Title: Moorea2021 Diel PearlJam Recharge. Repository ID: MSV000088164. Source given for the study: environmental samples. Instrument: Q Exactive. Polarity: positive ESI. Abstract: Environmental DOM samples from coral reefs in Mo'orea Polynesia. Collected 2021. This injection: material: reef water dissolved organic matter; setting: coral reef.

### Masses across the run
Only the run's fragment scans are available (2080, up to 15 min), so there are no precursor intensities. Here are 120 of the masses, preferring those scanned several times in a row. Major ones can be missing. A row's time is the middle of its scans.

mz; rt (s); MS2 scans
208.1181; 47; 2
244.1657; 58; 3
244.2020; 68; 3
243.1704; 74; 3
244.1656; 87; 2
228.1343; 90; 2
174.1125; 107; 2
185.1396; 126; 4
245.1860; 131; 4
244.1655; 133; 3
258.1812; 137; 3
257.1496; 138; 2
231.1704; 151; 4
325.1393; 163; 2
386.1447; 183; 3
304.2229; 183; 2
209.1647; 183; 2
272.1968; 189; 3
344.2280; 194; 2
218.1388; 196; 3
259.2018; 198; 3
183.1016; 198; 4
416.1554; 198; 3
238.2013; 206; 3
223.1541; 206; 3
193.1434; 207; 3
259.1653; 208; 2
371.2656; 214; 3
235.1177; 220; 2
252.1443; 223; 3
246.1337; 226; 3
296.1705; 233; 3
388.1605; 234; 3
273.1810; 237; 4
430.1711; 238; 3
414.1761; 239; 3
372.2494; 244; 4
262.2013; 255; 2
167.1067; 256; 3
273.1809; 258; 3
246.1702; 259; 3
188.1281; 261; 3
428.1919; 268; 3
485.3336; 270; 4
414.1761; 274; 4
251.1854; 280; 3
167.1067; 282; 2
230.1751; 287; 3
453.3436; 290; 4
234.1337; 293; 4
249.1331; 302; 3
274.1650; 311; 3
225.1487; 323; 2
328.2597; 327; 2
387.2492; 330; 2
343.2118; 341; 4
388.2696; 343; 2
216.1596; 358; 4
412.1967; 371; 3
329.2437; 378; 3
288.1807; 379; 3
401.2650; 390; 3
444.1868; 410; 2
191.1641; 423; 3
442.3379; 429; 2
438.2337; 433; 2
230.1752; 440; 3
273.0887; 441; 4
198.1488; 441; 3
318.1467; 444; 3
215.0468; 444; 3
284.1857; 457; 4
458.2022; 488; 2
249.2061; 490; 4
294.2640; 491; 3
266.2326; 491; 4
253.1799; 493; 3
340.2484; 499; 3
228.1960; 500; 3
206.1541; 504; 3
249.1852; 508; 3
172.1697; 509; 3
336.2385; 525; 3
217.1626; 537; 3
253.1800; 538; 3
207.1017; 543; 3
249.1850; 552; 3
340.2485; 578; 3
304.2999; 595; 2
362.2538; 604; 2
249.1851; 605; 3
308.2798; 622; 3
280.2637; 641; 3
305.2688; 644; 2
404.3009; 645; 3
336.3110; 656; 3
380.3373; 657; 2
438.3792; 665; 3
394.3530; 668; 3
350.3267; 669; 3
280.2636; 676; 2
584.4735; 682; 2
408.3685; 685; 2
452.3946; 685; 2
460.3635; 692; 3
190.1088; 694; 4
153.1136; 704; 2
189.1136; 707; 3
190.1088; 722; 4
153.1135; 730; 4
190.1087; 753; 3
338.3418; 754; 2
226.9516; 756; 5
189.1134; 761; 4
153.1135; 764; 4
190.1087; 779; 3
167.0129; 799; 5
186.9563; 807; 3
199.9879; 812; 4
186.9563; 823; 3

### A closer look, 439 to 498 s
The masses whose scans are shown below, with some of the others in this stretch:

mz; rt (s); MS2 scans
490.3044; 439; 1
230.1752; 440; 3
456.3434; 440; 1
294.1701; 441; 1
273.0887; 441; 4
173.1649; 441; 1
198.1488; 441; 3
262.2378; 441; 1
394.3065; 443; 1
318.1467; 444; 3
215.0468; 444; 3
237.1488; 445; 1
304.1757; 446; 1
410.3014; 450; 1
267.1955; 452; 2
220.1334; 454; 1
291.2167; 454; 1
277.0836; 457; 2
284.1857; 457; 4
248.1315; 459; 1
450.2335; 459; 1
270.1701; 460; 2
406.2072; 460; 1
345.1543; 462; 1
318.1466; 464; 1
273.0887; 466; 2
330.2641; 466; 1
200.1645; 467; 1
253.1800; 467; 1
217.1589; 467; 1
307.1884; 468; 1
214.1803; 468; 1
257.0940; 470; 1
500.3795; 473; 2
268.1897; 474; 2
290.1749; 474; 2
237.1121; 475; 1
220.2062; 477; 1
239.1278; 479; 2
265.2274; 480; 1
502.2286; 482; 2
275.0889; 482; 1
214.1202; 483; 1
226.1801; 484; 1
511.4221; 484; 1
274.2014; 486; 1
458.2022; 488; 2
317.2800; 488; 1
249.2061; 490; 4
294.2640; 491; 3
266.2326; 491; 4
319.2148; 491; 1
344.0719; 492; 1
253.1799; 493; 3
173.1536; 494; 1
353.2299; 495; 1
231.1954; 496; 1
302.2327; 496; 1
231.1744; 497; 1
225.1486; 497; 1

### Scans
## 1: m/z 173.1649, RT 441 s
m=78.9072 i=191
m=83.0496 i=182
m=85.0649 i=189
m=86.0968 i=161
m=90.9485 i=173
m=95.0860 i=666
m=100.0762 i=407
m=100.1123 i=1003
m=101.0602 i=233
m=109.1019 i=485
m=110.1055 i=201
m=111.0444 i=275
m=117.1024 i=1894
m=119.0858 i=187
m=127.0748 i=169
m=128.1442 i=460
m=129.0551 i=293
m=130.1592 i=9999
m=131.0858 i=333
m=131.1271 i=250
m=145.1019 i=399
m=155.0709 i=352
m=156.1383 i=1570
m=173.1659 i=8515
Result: C9H21N2O+; most likely C9H20N2O as [M+H]+. No structure assigned. Likely class: Organic carbonic acids and derivatives.
Annotated peaks: 95.0860: C7H11+; 100.0762: C5H10NO+ (C4H11N lost); 100.1123: C6H14N+ (C3H7NO lost); 109.1019: C8H13+; 117.1024: C5H13N2O+ (C4H8 lost); 128.1442: C8H18N+ (CH3NO lost); 130.1592: C8H20N+ (HNCO lost); 156.1383: C9H18NO+ (NH3 lost); 173.1659: C9H21N2O+ (precursor)
Candidates for C9H20N2O [M+H]+, with the chance of each: 0.46 1,1-dibutylurea, CCCCN(CCCC)C(N)=O; 0.54 none of these

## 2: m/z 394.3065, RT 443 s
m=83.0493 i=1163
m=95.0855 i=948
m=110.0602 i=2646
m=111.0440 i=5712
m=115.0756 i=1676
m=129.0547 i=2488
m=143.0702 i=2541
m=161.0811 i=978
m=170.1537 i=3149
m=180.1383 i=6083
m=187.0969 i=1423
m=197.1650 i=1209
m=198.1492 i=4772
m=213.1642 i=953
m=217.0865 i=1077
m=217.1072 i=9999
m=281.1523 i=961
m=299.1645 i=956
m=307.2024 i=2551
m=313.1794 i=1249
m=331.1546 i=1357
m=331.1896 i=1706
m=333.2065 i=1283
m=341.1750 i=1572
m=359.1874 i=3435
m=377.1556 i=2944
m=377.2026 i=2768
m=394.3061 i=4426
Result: Small ions: 170.1537 C10H20NO+, 161.0811 C7H13O4+, 143.0702 C7H11O3+, 129.0547 C6H9O3+, 115.0756 C6H11O2+, 111.0440 C6H7O2+, 110.0602 C6H8NO+, 95.0855 C7H11+, 83.0493 C5H7O+.

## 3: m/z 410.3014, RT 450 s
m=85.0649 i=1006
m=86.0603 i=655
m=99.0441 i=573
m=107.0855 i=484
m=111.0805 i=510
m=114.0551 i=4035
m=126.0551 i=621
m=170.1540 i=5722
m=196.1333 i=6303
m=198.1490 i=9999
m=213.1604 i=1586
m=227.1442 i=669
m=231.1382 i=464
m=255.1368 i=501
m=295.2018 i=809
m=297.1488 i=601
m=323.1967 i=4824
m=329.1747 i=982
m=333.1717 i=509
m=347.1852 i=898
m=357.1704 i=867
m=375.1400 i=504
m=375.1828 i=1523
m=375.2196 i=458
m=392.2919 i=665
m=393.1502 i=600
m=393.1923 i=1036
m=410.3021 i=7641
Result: C22H40N3O4+; most likely C22H39N3O4 as [M+H]+. No structure assigned.
Annotated peaks: 85.0649: C5H9O+; 86.0603: C4H8NO+; 99.0441: C5H7O2+; 107.0855: C8H11+; 111.0805: C7H11O+; 114.0551: C5H8NO2+; 126.0551: C6H8NO2+; 170.1540: C10H20NO+; 196.1333: C11H18NO2+; 198.1490: C11H20NO2+; 213.1604: C11H21N2O2+; 295.2018: C16H27N2O3+; 323.1967: C17H27N2O4+ (C5H13N lost); 392.2919: C22H38N3O3+ (H2O lost); 410.3021: C22H40N3O4+ (precursor)

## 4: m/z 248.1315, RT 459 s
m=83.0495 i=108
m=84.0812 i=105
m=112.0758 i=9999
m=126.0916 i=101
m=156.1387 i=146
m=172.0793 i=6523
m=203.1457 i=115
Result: Level 4: C11H21NO3S | [M+H]+.
Annotated peaks: 112.0758: C6H10NO+; 172.0793: C8H14NOS+ (C3H8O2 lost)

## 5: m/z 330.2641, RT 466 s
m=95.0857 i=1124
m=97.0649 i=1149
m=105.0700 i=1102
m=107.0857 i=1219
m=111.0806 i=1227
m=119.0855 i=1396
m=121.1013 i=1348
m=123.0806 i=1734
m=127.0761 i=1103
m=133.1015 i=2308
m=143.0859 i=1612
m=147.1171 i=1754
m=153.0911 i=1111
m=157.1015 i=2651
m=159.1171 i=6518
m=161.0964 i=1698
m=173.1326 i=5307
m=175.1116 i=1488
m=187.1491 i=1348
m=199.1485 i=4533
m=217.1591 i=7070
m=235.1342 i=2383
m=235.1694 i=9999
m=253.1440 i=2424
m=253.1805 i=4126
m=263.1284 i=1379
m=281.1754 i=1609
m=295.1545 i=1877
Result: C18H36NO4+; most likely C18H32O4 as [M+NH4]+. No structure assigned.
Annotated peaks: 95.0857: C7H11+; 97.0649: C6H9O+; 105.0700: C8H9+; 107.0857: C8H11+; 111.0806: C7H11O+; 119.0855: C9H11+; 121.1013: C9H13+; 123.0806: C8H11O+; 127.0761: C7H11O2+; 133.1015: C10H13+; 143.0859: C11H11+; 147.1171: C11H15+; 153.0911: C9H13O2+; 157.1015: C12H13+; 159.1171: C12H15+; 161.0964: C11H13O+; 173.1326: C13H17+; 175.1116: C12H15O+; 199.1485: C15H19+; 217.1591: C15H21O+; 235.1694: C15H23O2+; 253.1805: C15H25O3+

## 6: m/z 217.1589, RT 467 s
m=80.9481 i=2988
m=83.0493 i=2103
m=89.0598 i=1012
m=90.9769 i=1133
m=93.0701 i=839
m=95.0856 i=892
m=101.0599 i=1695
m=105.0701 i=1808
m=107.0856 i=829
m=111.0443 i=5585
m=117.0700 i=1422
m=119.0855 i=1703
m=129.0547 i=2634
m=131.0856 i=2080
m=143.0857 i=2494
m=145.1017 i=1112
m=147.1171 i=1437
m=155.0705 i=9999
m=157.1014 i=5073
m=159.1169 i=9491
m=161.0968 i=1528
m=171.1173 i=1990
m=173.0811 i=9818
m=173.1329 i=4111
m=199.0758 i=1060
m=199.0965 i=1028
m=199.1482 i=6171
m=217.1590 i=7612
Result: Ion formula C15H21O+; adduct and structure open.
Annotated peaks: 83.0493: C5H7O+; 93.0701: C7H9+; 95.0856: C7H11+; 105.0701: C8H9+; 107.0856: C8H11+; 117.0700: C9H9+; 119.0855: C9H11+ (C6H10O lost); 131.0856: C10H11+ (C5H10O lost); 143.0857: C11H11+ (C4H10O lost); 145.1017: C11H13+ (C4H8O lost); 147.1171: C11H15+ (C4H6O lost); 157.1014: C12H13+ (C3H8O lost); 159.1169: C12H15+ (C3H6O lost); 161.0968: C11H13O+ (C4H8 lost); 171.1173: C13H15+ (C2H6O lost); 173.1329: C13H17+ (C2H4O lost); 199.1482: C15H19+ (H2O lost); 217.1590: C15H21O+ (precursor)

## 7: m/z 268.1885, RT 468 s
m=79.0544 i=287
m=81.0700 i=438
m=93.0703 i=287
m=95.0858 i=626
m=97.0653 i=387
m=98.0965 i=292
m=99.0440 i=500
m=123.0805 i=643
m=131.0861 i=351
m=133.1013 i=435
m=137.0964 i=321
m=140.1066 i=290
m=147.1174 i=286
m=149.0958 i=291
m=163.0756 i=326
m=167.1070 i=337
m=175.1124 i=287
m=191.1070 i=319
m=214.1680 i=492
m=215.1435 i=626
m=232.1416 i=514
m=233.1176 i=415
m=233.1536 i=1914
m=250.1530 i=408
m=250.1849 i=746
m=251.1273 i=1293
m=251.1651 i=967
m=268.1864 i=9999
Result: Small ions: 149.0958 C10H13O+, 140.1066 C8H14NO+, 98.0965 C6H12N+.

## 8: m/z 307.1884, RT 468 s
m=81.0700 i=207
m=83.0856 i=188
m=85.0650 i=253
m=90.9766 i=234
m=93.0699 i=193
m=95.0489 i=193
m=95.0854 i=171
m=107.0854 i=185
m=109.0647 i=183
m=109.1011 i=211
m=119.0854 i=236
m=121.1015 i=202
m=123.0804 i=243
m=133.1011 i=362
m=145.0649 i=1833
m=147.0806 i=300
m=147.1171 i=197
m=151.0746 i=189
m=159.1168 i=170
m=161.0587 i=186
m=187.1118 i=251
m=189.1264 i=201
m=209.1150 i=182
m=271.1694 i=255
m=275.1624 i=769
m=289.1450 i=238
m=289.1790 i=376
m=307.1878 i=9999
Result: C16H28NaO4+; most likely C16H28O4 as [M+Na]+. No structure assigned. This ion alone may not settle the call.
Annotated peaks: 81.0700: C6H9+; 83.0856: C6H11+; 85.0650: C5H9O+; 93.0699: C7H9+; 95.0489: C6H7O+; 95.0854: C7H11+; 107.0854: C8H11+; 109.0647: C7H9O+; 109.1011: C8H13+; 119.0854: C9H11+; 121.1015: C9H13+; 123.0804: C8H11O+; 133.1011: C10H13+; 145.0649: C10H9O+; 147.0806: C10H11O+; 147.1171: C11H15+; 151.0746: C9H11O2+; 159.1168: C12H15+; 187.1118: C13H15O+; 209.1150: C10H18NaO3+ (C6H10O lost); 275.1624: C15H24NaO3+ (CH4O lost); 307.1878: C16H28NaO4+ (precursor)

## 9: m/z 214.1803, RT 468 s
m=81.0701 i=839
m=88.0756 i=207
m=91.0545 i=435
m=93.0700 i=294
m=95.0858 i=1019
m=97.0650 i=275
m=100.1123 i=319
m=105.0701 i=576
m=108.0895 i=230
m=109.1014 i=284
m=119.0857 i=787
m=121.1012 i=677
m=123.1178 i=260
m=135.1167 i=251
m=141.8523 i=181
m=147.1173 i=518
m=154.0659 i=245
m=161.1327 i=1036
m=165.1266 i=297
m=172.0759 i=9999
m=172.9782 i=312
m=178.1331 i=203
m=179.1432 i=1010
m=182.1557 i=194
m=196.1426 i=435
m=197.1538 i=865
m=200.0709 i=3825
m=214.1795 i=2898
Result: Ion formula C12H24NO2+; adduct and structure open.

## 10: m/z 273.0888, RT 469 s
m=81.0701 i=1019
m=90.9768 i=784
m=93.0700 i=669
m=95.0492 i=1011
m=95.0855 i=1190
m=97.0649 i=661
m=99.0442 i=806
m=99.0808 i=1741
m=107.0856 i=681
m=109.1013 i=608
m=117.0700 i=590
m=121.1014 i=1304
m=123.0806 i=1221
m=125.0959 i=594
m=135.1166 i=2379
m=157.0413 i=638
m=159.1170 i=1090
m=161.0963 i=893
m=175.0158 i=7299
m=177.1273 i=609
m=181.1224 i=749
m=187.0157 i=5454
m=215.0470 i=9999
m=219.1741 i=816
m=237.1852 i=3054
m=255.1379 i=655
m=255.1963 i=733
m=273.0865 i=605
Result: Best ion formula, uncertain: C12H18O5P+. This scan alone may not settle the call.
Annotated peaks: 81.0701: C6H9+; 93.0700: C7H9+; 95.0492: C6H7O+; 95.0855: C7H11+; 97.0649: C6H9O+; 99.0442: C5H7O2+; 99.0808: C6H11O+; 107.0856: C8H11+; 109.1013: C8H13+; 117.0700: C9H9+; 121.1014: C9H13+; 123.0806: C8H11O+; 125.0959: C8H13O+; 135.1166: C10H15+; 161.0963: C11H13O+; 175.0158: C6H8O4P+ (C6H10O lost); 177.1273: C12H17O+ (HO4P lost); 181.1224: C11H17O2+ (CHO3P lost); 187.0157: C7H8O4P+ (C5H10O lost); 215.0470: C9H12O4P+ (C3H6O lost); 273.0865: C12H18O5P+ (precursor)

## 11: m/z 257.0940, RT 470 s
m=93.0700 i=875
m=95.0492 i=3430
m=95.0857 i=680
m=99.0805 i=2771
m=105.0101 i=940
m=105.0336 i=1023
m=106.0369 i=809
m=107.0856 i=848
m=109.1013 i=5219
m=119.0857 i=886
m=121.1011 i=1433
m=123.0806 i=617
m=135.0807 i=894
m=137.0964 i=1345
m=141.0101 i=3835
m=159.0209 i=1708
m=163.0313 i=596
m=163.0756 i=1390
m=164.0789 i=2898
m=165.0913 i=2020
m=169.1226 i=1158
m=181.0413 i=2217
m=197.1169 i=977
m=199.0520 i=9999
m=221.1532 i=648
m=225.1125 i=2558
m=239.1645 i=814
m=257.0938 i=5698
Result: Formula candidates: C12H18O4P+ 0.65; C14H18KO2+ 0.09. If right, neutral C12H17O4P, [M+H]+. Assuming C12H18O4P+: fragments: 199.0520 C9H12O3P+, 159.0209 C6H8O3P+, 137.0964 C9H13O+, 135.0807 C9H11O+, 123.0806 C8H11O+, 121.1011 C9H13+, 119.0857 C9H11+, 109.1013 C8H13+, 107.0856 C8H11+, 105.0336 C7H5O+, 99.0805 C6H11O+, 95.0857 C7H11+, 95.0492 C6H7O+, 93.0700 C7H9+.

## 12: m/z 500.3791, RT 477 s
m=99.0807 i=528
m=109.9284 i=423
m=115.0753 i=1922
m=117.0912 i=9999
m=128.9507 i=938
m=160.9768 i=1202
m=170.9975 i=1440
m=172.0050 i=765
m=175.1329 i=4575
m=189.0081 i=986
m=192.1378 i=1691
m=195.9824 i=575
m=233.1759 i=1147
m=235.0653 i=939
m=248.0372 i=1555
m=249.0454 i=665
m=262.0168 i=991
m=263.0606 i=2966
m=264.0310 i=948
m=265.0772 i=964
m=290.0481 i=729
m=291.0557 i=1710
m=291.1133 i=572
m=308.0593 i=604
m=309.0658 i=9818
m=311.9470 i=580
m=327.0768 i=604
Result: [M+NH4]+ of C24H50O9; probably PPG (8), CC(O)COC(C)COC(C)COC(C)COC(C)COC(C)COC(C)COC(C)CO or a near isomer. Likely class: Organooxygen compounds.
Annotated peaks: 99.0807: C6H11O+; 115.0753: C6H11O2+; 117.0912: C6H13O2+; 175.1329: C9H19O3+; 192.1378: C12H18NO+; 233.1759: C12H25O4+
Candidates for C24H50O9 [M+NH4]+, with the chance of each: 0.39 PPG (8), CC(O)COC(C)COC(C)COC(C)COC(C)COC(C)COC(C)COC(C)CO; 0.61 none of these

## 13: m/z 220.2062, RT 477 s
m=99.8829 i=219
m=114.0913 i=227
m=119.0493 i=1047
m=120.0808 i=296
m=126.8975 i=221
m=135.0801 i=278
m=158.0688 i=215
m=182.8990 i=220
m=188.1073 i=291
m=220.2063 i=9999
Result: Small ions: 120.0808 C8H10N+. Possible markers: 120.0808 (phenylalanine immonium).

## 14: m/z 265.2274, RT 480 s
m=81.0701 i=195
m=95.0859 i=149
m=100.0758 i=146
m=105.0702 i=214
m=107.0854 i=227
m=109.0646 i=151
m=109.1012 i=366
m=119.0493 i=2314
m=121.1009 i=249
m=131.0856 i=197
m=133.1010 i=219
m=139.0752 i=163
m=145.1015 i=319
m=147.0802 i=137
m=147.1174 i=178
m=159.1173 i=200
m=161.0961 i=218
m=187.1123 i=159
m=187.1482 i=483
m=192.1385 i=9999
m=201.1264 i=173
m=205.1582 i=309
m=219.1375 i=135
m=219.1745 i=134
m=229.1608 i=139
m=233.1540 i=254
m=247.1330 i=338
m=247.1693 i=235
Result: Best ion formula, uncertain: C16H29N2O+. This spectrum alone may not be enough to confirm it.
Annotated peaks: 119.0493: C8H7O+; 187.1482: C14H19+; 192.1385: C12H18NO+ (C4H11N lost)

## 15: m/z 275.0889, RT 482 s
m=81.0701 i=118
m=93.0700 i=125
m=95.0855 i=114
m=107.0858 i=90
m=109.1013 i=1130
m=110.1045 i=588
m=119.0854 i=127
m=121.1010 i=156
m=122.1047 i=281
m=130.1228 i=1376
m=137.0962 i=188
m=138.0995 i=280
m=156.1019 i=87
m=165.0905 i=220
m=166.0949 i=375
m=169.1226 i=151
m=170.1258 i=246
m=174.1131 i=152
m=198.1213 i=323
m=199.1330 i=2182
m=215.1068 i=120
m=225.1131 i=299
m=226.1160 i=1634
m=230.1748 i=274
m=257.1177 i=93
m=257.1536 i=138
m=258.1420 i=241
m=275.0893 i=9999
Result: Ion formula C13H16NaO5+; adduct and structure open. This ion alone may not settle the call.

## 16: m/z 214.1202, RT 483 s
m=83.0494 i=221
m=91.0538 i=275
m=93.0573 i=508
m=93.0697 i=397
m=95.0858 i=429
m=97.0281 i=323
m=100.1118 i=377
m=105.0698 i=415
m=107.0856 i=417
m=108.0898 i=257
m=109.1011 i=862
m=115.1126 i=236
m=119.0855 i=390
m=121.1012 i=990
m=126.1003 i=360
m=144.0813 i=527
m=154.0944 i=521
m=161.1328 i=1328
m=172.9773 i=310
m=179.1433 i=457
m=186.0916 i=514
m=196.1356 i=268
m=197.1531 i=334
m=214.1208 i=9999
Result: Best ion formula, uncertain: C12H17NNaO+. This scan alone may not settle the call.
Annotated peaks: 83.0494: C5H7O+; 91.0538: C7H7+; 93.0573: C6H7N+•; 93.0697: C7H9+; 95.0858: C7H11+; 100.1118: C6H14N+; 105.0698: C8H9+; 107.0856: C8H11+; 109.1011: C8H13+; 115.1126: C7H15O+ (C5H2NNa lost); 119.0855: C9H11+ (C3H6NNaO lost); 121.1012: C9H13+ (C3H4NNaO lost); 144.0813: C10H10N+; 161.1328: C12H17+ (NNaO lost); 214.1208: C12H17NNaO+ (precursor)

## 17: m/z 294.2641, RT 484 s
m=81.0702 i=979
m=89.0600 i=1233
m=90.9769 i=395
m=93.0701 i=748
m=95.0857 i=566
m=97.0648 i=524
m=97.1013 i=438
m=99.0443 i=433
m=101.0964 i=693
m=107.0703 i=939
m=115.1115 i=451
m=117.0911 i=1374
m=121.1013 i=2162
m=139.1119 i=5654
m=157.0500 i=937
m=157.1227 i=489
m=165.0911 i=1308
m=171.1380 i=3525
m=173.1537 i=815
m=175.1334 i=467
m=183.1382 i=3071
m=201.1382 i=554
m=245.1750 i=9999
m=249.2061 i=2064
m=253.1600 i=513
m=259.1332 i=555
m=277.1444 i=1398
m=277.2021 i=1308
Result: Ion formula C15H36NO4+; adduct and structure open. This scan alone may not settle the call. Some main peaks are unassigned, so the spectrum may be mixed.

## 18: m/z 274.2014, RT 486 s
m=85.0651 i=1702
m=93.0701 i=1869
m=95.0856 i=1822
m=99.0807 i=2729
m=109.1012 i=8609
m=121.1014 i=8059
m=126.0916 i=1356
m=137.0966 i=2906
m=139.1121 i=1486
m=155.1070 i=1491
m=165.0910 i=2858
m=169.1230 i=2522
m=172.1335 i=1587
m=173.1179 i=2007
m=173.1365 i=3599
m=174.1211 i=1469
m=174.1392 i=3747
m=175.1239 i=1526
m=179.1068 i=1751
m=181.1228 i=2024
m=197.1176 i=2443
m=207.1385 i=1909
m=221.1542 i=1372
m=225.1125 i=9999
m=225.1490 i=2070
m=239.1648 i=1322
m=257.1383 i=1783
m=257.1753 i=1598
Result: C14H28NO4+; most likely C14H24O4 as [M+NH4]+. No structure assigned.
Annotated peaks: 85.0651: C5H9O+; 93.0701: C7H9+; 95.0856: C7H11+; 99.0807: C6H11O+; 109.1012: C8H13+; 121.1014: C9H13+; 137.0966: C9H13O+; 139.1121: C9H15O+; 155.1070: C9H15O2+; 169.1230: C10H17O2+; 172.1335: C9H18NO2+; 173.1179: C9H17O3+; 179.1068: C11H15O2+; 181.1228: C11H17O2+; 197.1176: C11H17O3+; 207.1385: C13H19O2+; 221.1542: C14H21O2+ (2 H2O + NH3 lost); 225.1490: C13H21O3+; 239.1648: C14H23O3+ (H2O + NH3 lost); 257.1753: C14H25O4+ (NH3 lost)

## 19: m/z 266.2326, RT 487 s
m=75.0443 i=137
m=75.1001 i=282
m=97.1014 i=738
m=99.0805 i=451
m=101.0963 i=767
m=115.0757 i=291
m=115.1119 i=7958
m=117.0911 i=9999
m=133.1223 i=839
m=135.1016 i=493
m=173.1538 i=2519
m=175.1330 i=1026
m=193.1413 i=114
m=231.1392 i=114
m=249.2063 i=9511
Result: [M+NH4]+ of C13H28O4; best candidate, uncertain: Tri(propylene glycol) butyl ether, CCCCOCC(C)OCC(C)OCC(C)O.
Annotated peaks: 97.1014: C7H13+; 99.0805: C6H11O+; 101.0963: C6H13O+; 115.1119: C7H15O+; 117.0911: C6H13O2+; 133.1223: C7H17O2+; 135.1016: C6H15O3+; 173.1538: C10H21O2+; 249.2063: C13H29O4+ (NH3 lost)
Candidates for C13H28O4 [M+NH4]+, with the chance of each: 0.69 Tri(propylene glycol) butyl ether, CCCCOCC(C)OCC(C)OCC(C)O; 0.08 3-[3-(3-butoxypropoxy)propoxy]propan-1-ol, CCCCOCCCOCCCOCCCO; 0.23 none of these

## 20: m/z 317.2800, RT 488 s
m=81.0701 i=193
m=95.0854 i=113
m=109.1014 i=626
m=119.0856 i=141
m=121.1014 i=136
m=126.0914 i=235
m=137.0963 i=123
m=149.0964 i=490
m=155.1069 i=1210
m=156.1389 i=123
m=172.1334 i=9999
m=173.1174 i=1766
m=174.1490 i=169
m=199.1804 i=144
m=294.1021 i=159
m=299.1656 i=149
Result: Best ion formula, uncertain: C17H37N2O3+. This ion alone may not settle the call.
Annotated peaks: 109.1014: C8H13+; 149.0964: C10H13O+; 155.1069: C9H15O2+; 172.1334: C9H18NO2+; 173.1174: C9H17O3+

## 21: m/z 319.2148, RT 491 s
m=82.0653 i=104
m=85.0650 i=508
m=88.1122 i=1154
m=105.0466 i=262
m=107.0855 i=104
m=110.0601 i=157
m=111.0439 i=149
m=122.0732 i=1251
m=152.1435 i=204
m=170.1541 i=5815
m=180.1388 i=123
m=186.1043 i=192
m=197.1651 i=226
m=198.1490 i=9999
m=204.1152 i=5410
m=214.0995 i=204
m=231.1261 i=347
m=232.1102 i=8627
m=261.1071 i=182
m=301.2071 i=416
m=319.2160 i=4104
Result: Small ions: 170.1541 C10H20NO+, 88.1122 C5H14N+, 85.0650 C5H9O+. Formula candidates: C16H32ClN2O2+ 0.12.

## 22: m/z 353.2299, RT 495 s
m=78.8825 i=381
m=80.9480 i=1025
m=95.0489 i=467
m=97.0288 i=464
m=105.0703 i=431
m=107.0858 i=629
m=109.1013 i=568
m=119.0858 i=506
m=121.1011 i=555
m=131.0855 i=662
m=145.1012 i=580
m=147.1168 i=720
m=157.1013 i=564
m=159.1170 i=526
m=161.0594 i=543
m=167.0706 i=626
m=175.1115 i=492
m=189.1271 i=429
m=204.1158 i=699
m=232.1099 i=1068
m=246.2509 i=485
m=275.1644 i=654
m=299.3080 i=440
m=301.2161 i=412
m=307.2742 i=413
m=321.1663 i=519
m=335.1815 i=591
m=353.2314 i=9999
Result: C18H34NaO5+; most likely C18H34O5 as [M+Na]+. No structure assigned. This ion alone may not settle the call.
Annotated peaks: 95.0489: C6H7O+; 97.0288: C5H5O2+; 105.0703: C8H9+; 107.0858: C8H11+; 109.1013: C8H13+; 119.0858: C9H11+; 121.1011: C9H13+; 131.0855: C10H11+; 145.1012: C11H13+; 147.1168: C11H15+; 157.1013: C12H13+; 159.1170: C12H15+; 167.0706: C9H11O3+; 175.1115: C12H15O+; 189.1271: C13H17O+; 353.2314: C18H34NaO5+ (precursor)

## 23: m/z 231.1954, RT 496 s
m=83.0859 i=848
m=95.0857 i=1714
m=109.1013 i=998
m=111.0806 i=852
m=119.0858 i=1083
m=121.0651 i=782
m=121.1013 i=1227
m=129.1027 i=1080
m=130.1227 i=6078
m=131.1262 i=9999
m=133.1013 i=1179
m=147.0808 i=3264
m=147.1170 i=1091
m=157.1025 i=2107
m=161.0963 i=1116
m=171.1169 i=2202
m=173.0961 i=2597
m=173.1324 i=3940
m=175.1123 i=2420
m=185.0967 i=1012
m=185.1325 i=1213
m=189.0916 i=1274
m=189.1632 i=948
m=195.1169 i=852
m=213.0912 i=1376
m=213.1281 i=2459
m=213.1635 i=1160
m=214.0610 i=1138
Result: Small ions: 83.0859 C6H11+.

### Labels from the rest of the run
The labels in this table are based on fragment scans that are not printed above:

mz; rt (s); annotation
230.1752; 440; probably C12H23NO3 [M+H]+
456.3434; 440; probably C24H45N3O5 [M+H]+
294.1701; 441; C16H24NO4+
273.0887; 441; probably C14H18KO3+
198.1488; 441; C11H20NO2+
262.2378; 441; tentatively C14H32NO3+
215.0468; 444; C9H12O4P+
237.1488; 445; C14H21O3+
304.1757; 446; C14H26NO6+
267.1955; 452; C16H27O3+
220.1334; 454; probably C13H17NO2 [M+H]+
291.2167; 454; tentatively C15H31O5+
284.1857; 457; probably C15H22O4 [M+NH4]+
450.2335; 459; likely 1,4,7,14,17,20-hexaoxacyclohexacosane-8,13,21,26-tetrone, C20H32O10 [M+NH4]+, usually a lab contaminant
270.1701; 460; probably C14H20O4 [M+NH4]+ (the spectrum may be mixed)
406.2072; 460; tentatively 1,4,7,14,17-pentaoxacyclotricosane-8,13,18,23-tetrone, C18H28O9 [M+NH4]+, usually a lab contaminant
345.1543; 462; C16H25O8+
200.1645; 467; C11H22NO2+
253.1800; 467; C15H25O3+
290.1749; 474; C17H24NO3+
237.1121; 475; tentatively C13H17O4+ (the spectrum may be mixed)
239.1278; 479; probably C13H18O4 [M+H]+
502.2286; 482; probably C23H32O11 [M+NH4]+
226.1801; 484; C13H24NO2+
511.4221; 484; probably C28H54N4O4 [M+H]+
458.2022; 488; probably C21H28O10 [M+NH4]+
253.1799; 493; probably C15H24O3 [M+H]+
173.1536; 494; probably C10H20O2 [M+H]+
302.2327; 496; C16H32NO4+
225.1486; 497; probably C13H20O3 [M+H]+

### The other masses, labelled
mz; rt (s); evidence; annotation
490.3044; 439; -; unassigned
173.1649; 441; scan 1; probably C9H20N2O [M+H]+
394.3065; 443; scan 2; unassigned
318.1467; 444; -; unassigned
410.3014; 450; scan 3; probably C22H39N3O4 [M+H]+
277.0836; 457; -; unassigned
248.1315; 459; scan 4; probably C11H21NO3S [M+H]+
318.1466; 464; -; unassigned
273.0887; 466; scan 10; tentatively C12H18O5P+
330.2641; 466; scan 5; probably C18H32O4 [M+NH4]+
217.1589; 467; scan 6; C15H21O+
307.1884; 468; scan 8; probably C16H28O4 [M+Na]+
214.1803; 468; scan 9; probably C12H24NO2+
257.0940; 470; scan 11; unassigned
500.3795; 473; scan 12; likely PPG (8) or an isomer, C24H50O9 [M+NH4]+, usually a lab contaminant
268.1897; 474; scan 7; unassigned
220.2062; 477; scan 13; unassigned
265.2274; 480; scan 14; tentatively C16H29N2O+
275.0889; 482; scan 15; probably C13H16NaO5+
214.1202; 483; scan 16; tentatively C12H17NNaO+
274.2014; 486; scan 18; probably C14H24O4 [M+NH4]+
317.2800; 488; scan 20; tentatively C17H37N2O3+
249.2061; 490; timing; probably [M+H]+ of the molecule that gives 266.2326 (tentatively Tri(propylene glycol) butyl ether), usually a lab contaminant
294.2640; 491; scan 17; probably C15H36NO4+ (the spectrum may be mixed)
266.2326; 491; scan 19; tentatively Tri(propylene glycol) butyl ether, C13H28O4 [M+NH4]+, usually a lab contaminant
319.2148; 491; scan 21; unassigned
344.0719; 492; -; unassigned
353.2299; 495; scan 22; probably C18H34O5 [M+Na]+
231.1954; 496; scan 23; unassigned
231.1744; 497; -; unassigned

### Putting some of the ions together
- At 491 s, 2 masses probably come from one molecule, tentatively Tri(propylene glycol) butyl ether (C13H28O4), usually a lab contaminant: 266.2326 [M+NH4]+ and 249.2061 [M+H]+.